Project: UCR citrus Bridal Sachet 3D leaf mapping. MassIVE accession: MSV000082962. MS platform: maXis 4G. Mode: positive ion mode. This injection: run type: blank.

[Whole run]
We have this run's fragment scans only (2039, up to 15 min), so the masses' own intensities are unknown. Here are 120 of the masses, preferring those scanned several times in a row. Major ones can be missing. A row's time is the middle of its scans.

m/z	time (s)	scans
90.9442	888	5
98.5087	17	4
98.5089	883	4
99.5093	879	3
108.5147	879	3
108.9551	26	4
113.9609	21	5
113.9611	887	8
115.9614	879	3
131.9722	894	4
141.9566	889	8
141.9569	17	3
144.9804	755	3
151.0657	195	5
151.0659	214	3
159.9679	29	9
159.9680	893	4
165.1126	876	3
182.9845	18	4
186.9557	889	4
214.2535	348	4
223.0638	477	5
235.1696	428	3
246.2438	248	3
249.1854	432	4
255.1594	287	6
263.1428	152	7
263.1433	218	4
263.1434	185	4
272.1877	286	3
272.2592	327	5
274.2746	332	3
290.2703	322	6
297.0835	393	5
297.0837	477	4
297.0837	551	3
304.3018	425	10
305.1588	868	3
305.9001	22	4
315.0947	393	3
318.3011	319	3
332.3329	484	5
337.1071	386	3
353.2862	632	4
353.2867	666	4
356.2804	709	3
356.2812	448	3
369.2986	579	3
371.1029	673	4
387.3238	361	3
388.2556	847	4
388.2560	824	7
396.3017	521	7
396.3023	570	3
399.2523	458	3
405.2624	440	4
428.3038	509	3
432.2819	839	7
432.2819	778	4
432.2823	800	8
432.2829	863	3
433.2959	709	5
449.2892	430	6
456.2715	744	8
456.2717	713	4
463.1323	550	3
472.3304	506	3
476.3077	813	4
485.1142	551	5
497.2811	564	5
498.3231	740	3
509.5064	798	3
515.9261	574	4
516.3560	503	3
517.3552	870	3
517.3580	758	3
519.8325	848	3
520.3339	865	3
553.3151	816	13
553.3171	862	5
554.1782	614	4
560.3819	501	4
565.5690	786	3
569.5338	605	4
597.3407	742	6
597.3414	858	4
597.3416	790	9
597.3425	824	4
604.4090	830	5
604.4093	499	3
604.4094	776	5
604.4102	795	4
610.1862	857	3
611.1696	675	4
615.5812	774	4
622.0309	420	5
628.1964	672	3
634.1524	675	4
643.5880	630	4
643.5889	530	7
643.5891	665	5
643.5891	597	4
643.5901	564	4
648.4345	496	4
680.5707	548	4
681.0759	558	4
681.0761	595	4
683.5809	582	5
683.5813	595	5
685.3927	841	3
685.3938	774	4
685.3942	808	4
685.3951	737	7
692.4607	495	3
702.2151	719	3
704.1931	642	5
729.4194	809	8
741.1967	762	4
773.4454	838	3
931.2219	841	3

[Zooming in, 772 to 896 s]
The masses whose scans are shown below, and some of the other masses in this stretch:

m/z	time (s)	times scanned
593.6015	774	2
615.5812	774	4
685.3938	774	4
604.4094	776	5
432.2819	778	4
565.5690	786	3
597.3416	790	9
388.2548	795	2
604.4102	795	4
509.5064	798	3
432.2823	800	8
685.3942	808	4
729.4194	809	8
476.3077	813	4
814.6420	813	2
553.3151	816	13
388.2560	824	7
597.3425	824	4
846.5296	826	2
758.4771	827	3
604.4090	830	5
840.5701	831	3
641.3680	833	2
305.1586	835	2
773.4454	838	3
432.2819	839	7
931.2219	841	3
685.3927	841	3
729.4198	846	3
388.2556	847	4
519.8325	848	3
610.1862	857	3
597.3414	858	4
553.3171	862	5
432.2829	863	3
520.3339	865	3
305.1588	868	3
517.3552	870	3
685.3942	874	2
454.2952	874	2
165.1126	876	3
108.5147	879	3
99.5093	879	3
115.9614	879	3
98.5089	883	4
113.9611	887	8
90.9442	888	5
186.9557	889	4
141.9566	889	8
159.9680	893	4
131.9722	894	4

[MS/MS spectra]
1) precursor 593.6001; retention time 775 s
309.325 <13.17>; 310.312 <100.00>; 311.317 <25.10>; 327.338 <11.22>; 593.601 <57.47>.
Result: Likely CCCCCCCCCCCCCCCCCC(=O)NCCNC(=O)CCCCCCCCCCCCCCCCC or a close isomer (C38H76N2O2, [M+H]+). Confidence 0.75.
Peak formulas, by exact mass:
309.325 C20H41N2+
310.312 C20H40NO+
327.338 C20H43N2O+
593.601 C38H77N2O2+ precursor

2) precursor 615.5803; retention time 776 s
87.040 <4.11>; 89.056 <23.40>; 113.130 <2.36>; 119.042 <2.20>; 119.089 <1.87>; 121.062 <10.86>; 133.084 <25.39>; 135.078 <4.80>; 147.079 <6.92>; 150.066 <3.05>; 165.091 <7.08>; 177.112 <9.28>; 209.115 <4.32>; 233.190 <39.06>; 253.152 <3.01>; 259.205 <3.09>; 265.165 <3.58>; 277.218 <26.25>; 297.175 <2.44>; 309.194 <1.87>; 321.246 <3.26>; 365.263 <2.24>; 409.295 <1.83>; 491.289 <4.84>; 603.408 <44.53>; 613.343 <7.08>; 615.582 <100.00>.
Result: Appears at about the same time as scan 1, and together they fit one molecule, C38H76N2O2, as [M+H]+ there and [M+Na]+ here. That would make the ion C38H76N2NaO2+.
Peak formulas, by exact mass:
147.079 C10H11O+
165.091 C10H13O2+
259.205 C18H27O+
277.218 C18H29O2+
615.582 C38H76N2NaO2+ precursor

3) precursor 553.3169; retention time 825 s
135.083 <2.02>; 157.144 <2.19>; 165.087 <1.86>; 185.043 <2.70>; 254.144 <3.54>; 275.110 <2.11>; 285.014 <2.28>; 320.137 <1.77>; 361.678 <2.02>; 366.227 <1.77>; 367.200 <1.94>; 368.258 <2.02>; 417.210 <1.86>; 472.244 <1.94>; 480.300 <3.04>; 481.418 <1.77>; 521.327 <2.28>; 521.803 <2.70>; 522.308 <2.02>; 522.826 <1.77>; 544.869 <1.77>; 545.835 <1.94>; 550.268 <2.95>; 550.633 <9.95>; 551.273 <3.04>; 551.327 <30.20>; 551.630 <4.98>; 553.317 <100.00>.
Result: Best ion formula, uncertain: C28H50KO8+. Another ion of the same compound would help confirm this.

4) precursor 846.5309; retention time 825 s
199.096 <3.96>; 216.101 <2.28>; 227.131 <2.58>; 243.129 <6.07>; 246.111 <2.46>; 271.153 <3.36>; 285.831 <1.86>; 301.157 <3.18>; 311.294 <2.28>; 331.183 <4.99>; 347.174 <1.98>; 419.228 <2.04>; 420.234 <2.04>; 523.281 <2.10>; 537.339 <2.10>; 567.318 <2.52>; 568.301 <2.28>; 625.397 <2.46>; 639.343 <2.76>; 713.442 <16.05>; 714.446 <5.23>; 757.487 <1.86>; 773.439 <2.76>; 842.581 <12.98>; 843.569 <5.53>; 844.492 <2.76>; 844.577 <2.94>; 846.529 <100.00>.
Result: Composition C36H80NO20+; not identified further. Another ion of the same compound would help confirm this.

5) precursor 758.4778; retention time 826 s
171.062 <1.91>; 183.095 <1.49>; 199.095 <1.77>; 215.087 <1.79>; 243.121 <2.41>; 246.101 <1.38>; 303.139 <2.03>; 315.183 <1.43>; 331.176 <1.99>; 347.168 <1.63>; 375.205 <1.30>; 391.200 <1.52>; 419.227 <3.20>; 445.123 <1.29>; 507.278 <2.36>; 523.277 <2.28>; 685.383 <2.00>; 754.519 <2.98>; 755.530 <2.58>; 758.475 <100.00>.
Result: Best ion formula, uncertain: C32H72NO18+. Another ion of the same compound would help confirm this.

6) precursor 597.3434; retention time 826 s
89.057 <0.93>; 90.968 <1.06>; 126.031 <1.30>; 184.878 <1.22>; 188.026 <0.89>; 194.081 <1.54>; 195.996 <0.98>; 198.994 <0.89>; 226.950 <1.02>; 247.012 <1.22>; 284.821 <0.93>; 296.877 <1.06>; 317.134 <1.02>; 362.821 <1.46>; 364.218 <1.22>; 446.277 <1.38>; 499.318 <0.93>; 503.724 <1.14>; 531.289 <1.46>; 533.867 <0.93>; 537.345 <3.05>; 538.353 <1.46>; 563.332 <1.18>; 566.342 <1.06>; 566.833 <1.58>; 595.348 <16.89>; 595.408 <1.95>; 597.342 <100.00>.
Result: Composition C30H54KO9+; not identified further. Another ion of the same compound would help confirm this.

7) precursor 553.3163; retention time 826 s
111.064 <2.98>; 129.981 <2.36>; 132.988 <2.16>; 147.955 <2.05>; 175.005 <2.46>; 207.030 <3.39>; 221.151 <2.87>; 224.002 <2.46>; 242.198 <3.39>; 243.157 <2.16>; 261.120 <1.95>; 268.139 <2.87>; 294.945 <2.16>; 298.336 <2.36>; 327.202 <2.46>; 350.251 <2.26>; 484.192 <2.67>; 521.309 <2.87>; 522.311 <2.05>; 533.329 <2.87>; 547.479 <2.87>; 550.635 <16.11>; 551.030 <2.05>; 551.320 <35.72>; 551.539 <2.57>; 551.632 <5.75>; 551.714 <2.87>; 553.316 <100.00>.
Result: Best ion formula, uncertain: C28H50KO8+. Another ion of the same compound would help confirm this.

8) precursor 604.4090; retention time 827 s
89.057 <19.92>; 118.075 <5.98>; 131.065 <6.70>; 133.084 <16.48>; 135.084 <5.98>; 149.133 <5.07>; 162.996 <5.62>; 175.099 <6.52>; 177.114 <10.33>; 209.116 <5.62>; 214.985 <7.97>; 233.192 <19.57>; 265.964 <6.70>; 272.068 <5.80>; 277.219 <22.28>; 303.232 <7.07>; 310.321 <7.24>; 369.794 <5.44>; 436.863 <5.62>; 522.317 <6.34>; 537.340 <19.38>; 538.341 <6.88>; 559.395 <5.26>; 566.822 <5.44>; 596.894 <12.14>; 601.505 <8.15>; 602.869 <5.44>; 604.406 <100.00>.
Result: Best ion formula, uncertain: C28H62NO10S+. This spectrum alone may not be enough to confirm it. Confidence 0.67.
Peak formulas, by exact mass:
135.084 C6H15OS+
149.133 C11H17+
209.116 C12H17O3+
214.985 C4H7O8S+
277.219 C15H33O2S+
537.340 C27H53O8S+
604.406 C28H62NO10S+ precursor

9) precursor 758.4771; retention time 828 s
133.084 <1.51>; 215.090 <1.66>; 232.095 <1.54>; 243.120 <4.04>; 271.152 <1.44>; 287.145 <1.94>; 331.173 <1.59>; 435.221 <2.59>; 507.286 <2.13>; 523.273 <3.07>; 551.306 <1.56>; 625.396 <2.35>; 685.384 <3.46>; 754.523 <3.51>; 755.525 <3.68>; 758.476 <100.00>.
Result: Composition C32H72NO18+; not identified further. Another ion of the same compound would help confirm this.

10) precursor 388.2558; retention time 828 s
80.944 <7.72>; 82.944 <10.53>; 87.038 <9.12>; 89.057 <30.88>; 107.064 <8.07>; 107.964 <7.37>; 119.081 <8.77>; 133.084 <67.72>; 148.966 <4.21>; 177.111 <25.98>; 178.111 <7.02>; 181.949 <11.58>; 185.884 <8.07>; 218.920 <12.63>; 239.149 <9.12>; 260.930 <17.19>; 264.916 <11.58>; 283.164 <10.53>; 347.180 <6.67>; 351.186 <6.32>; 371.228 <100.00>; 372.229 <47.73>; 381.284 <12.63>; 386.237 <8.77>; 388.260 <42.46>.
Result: [M+NH4]+ of C16H34O9, probably Octaethylene glycol, OCCOCCOCCOCCOCCOCCOCCOCCO. Confidence 0.85. Likely class: Organooxygen compounds. This scan alone may not settle the call.
Peak formulas, by exact mass:
239.149 C10H23O6+ from *OCCOCCOCCOCCOCCO
371.228 C16H35O9+ loss of NH3
Chance of each structure for C16H34O9 [M+NH4]+:
Octaethylene glycol, OCCOCCOCCOCCOCCOCCOCCOCCO, p=0.85
something else, p=0.15

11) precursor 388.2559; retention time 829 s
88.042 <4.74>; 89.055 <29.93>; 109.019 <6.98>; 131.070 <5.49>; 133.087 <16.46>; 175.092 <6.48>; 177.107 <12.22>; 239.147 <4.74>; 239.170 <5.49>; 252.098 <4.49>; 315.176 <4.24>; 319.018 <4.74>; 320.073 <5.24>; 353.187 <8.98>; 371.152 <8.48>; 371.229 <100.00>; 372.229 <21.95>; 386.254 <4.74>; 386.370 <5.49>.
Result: [M+Na]+ of C20H35N3O3, probably CCOC(=O)N1CCCC(N2CCC(C(=O)NC3(C)CCC3)CC2)CC1. Confidence 0.83.
Peak formulas, by exact mass:
131.070 C6H11O3+
239.170 C11H24N2NaO2+ loss of C9H11NO
371.229 C20H32N2NaO3+ loss of NH3
Chance of each structure for C20H35N3O3 [M+Na]+:
CCOC(=O)N1CCCC(N2CCC(C(=O)NC3(C)CCC3)CC2)CC1, p=0.83
something else, p=0.17

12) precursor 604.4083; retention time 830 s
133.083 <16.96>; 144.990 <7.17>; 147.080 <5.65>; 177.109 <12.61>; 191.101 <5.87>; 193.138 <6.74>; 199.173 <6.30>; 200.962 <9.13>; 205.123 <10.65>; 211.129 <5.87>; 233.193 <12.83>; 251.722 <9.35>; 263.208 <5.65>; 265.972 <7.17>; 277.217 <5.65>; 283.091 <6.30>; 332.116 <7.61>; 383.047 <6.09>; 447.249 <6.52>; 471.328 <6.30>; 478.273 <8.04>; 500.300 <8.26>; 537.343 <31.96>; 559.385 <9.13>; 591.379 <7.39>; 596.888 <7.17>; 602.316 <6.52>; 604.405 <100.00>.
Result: Best ion formula, uncertain: C28H62NO10S+. This spectrum alone may not be enough to confirm it.

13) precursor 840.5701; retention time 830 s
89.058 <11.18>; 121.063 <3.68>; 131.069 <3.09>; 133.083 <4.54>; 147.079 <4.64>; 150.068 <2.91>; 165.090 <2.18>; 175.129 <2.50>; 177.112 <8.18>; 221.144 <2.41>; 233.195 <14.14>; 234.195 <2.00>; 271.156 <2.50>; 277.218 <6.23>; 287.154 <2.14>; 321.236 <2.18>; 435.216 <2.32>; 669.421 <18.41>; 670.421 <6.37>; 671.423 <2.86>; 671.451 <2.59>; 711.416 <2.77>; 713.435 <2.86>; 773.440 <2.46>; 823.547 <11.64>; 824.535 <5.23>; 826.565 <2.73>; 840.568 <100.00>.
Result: Best ion formula, uncertain: C42H82NO15+. This scan alone may not settle the call. Confidence 0.80.
Peak formulas, by exact mass:
89.058 C4H9O2+
131.069 C6H11O3+
147.079 C10H11O+
165.090 C10H13O2+
277.218 C18H29O2+
435.216 C27H31O5+
671.451 C33H67O13+ loss of C9H15NO2
711.416 C34H63O15+ loss of C8H19N
713.435 C34H65O15+ loss of C8H17N
824.535 C41H78NO15+ loss of CH4
840.568 C42H82NO15+ precursor
Chance of each structure for C42H78O15 [M+NH4]+:
Triton X-100.14, CC(C)(C)CC(C)(C)c1ccc(OCCOCCOCCOCCOCCOCCOCCOCCOCCOCCOCCOCCOCCOCCO)cc1, p=0.09
CCCCCCCCc1ccc(OCCOCCOCCOCCOCCOCCOCCOCCOCCOCCOCCOCCOCCOCCO)cc1, p=0.07
something else, p=0.84

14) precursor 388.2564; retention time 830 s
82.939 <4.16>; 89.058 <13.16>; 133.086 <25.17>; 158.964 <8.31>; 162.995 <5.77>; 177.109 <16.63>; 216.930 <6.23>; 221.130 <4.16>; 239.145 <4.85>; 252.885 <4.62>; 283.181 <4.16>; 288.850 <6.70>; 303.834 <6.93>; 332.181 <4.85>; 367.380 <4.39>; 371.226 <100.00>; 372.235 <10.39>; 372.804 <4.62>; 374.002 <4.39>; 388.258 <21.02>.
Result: [M+NH4]+ of C16H34O9, probably Octaethylene glycol, OCCOCCOCCOCCOCCOCCOCCOCCO. Confidence 0.84. Likely class: Organooxygen compounds. This scan alone may not settle the call.
Peak formulas, by exact mass:
371.226 C16H35O9+ loss of NH3
Chance of each structure for C16H34O9 [M+NH4]+:
Octaethylene glycol, OCCOCCOCCOCCOCCOCCOCCOCCO, p=0.84
something else, p=0.16

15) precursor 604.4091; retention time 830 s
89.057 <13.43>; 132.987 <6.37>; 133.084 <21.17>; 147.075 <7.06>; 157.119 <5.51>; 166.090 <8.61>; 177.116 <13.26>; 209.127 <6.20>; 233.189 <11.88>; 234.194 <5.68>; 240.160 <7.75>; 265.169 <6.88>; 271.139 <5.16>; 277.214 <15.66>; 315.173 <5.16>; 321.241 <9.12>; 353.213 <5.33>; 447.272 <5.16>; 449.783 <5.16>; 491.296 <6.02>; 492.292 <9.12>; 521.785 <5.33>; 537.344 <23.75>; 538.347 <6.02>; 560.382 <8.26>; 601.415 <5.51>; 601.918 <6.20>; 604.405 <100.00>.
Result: Best ion formula, uncertain: C28H62NO10S+. This spectrum alone may not be enough to confirm it. Confidence 0.67.
Peak formulas, by exact mass:
166.090 C6H16NO2S+
240.160 C13H22NO3+
271.139 C10H23O8+
277.214 C18H29O2+
321.241 C20H33O3+
353.213 C16H33O8+
537.344 C27H53O8S+
604.405 C28H62NO10S+ precursor

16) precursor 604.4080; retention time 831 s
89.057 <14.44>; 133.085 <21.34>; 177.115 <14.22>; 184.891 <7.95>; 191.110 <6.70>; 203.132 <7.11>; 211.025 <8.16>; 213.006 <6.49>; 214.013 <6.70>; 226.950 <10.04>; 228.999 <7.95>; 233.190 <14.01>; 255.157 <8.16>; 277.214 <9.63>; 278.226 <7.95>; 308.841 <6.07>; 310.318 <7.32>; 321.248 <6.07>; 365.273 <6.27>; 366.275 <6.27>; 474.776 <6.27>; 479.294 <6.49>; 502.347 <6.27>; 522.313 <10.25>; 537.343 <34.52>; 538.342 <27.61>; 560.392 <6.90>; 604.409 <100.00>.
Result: Best ion formula, uncertain: C28H62NO10S+. This spectrum alone may not be enough to confirm it. Confidence 0.62.
Peak formulas, by exact mass:
191.110 C9H19O2S+
213.006 C5H9O7S+
255.157 C14H23O4+
277.214 C18H29O2+
365.273 C19H41O4S+
537.343 C27H53O8S+
538.342 C26H52NO8S+
604.409 C28H62NO10S+ precursor

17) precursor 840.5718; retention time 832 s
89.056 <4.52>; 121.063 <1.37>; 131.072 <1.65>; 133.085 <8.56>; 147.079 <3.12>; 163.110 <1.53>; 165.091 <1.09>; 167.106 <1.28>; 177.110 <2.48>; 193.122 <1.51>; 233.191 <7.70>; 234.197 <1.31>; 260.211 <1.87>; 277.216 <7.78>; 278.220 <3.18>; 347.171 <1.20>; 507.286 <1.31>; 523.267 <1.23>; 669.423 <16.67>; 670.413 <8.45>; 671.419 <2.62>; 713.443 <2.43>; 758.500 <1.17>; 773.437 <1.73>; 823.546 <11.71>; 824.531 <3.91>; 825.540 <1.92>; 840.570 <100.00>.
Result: Composition C42H82NO15+; not identified further. This scan alone may not settle the call. Confidence 0.91.
Peak formulas, by exact mass:
147.079 C10H11O+
163.110 C11H15O+
165.091 C10H13O2+
167.106 C10H15O2+
193.122 C12H17O2+
277.216 C18H29O2+
347.171 C16H27O8+
758.500 C40H72NO12+
823.546 C42H79O15+ loss of NH3
824.531 C41H78NO15+ loss of CH4
840.570 C42H82NO15+ precursor

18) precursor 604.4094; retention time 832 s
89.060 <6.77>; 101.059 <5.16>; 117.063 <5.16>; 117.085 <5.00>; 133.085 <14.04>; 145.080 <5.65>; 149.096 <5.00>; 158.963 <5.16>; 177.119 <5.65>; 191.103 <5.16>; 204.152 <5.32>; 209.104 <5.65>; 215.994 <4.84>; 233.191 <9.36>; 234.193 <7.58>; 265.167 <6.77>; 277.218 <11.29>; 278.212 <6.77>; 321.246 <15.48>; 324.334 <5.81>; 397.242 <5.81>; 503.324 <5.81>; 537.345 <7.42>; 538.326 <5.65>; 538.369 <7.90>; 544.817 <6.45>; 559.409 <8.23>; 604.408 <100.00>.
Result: Best ion formula, uncertain: C28H62NO10S+. This spectrum alone may not be enough to confirm it. Confidence 0.65.
Peak formulas, by exact mass:
89.060 C4H9O2+
101.059 C5H9O2+
149.096 C10H13O+
321.246 C17H37O3S+
397.242 C18H37O9+
537.345 C27H53O8S+
604.408 C28H62NO10S+ precursor

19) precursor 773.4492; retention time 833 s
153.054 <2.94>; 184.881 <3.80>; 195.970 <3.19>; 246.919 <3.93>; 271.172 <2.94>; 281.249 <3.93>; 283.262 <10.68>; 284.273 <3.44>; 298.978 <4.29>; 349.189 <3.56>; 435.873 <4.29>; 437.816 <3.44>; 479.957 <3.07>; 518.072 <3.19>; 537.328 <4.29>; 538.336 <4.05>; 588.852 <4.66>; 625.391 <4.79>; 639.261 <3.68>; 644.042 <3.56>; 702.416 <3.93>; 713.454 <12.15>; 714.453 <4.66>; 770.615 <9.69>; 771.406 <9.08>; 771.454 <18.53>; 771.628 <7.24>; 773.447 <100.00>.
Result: Best ion formula, uncertain: C41H66NaO12+. This scan alone may not settle the call.

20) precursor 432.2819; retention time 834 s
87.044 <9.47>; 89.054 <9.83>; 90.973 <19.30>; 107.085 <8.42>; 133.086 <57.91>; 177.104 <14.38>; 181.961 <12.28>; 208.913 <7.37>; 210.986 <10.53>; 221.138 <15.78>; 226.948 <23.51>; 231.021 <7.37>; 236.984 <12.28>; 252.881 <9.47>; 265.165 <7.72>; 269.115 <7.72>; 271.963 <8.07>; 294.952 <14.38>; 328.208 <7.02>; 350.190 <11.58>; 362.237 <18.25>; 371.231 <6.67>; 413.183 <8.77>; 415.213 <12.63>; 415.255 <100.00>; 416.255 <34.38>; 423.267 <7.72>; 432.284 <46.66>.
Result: [M+NH4]+ of C18H38O10; best candidate, uncertain: Nonaethylene glycol, OCCOCCOCCOCCOCCOCCOCCOCCOCCO. This scan alone may not settle the call. Confidence 0.69.
Peak formulas, by exact mass:
87.044 C4H7O2+
107.085 C8H11+
221.138 C10H21O5+
328.208 C17H30NO5+
415.255 C18H39O10+ loss of NH3
432.284 C18H42NO10+ precursor
Chance of each structure for C18H38O10 [M+NH4]+:
Nonaethylene glycol, OCCOCCOCCOCCOCCOCCOCCOCCOCCO, p=0.69
something else, p=0.31

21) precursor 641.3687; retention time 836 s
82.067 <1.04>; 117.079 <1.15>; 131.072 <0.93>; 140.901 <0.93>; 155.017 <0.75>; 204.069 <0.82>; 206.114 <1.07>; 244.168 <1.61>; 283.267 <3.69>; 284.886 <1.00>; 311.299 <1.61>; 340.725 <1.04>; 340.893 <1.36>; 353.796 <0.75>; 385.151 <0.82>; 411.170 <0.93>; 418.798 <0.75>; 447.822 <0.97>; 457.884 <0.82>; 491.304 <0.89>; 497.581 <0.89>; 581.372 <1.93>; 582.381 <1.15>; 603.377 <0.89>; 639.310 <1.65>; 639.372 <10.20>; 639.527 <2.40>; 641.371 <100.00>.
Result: Composition C32H58KO10+; not identified further. Another ion of the same compound would help confirm this.

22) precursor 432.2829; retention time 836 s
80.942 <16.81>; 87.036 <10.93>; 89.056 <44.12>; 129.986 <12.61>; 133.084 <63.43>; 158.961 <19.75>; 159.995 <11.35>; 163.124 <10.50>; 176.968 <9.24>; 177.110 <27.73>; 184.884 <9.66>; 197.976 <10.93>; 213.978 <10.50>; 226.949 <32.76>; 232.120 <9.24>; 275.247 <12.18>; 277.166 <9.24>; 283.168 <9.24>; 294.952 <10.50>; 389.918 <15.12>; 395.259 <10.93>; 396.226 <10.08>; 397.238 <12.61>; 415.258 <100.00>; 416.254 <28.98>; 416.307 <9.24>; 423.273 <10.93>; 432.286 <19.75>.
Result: Best ion formula, uncertain: C18H42NO10+. This scan alone may not settle the call. Much of the strong signal is not assigned to this ion.

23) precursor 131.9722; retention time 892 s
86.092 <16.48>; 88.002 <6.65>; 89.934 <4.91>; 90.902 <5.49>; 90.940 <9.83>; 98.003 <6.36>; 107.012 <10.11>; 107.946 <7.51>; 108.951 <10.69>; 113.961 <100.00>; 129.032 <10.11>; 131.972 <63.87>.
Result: Reads as inorganic or metal-containing ion. This scan alone may not settle the call. Confidence 0.77.

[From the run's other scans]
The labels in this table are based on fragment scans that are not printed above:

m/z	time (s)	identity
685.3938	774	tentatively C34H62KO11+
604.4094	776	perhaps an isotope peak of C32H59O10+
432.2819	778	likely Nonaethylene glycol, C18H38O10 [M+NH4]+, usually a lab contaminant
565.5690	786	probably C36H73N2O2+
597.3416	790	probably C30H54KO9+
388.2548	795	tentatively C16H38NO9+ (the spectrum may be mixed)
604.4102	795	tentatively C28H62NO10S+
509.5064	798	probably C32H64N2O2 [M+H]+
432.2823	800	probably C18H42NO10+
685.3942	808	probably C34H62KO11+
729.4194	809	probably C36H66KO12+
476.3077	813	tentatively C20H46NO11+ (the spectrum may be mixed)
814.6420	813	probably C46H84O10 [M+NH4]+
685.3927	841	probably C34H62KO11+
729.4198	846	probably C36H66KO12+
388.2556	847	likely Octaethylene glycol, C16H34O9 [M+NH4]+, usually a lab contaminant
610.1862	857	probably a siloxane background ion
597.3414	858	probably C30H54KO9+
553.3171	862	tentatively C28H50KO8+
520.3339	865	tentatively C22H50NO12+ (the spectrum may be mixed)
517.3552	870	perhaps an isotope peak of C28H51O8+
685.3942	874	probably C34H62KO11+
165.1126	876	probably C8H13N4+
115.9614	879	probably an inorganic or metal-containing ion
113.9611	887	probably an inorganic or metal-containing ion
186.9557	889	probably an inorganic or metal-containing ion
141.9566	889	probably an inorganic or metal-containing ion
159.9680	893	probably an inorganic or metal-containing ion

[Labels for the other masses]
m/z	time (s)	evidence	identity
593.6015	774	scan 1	likely CCCCCCCCCCCCCCCCCC(=O)NCCNC(=O)CCCCCCCCCCCCCCCCC or an isomer, C38H76N2O2 [M+H]+, usually a lab contaminant
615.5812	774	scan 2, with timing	probably [M+Na]+ of the molecule that gives 593.6015 (C38H76N2O2), usually a lab contaminant
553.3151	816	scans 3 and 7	tentatively C28H50KO8+
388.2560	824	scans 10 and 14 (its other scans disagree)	likely Octaethylene glycol, C16H34O9 [M+NH4]+, usually a lab contaminant
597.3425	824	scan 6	probably C30H54KO9+
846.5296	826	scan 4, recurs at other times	probably C36H80NO20+ (perhaps background, or a peak's tail)
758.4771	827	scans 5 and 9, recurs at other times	tentatively C32H72NO18+ (perhaps background, or a peak's tail)
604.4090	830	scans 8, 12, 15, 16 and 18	tentatively C28H62NO10S+
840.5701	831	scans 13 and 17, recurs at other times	tentatively C42H82NO15+ (perhaps background, or a peak's tail)
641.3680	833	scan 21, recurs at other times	probably C32H58KO10+ (perhaps background, or a peak's tail)
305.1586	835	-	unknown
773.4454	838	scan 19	tentatively C41H66NaO12+
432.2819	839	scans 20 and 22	tentatively Nonaethylene glycol, C18H38O10 [M+NH4]+, usually a lab contaminant
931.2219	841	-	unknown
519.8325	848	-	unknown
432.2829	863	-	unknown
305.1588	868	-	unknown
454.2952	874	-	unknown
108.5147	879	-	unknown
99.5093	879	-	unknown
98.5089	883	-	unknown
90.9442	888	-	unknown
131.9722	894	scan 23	probably an inorganic or metal-containing ion

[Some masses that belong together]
- At 774 s, 2 masses probably come from one molecule, likely CCCCCCCCCCCCCCCCCC(=O)NCCNC(=O)CCCCCCCCCCCCCCCCC or an isomer (C38H76N2O2), usually a lab contaminant: 593.6015 [M+H]+ and 615.5812 [M+Na]+.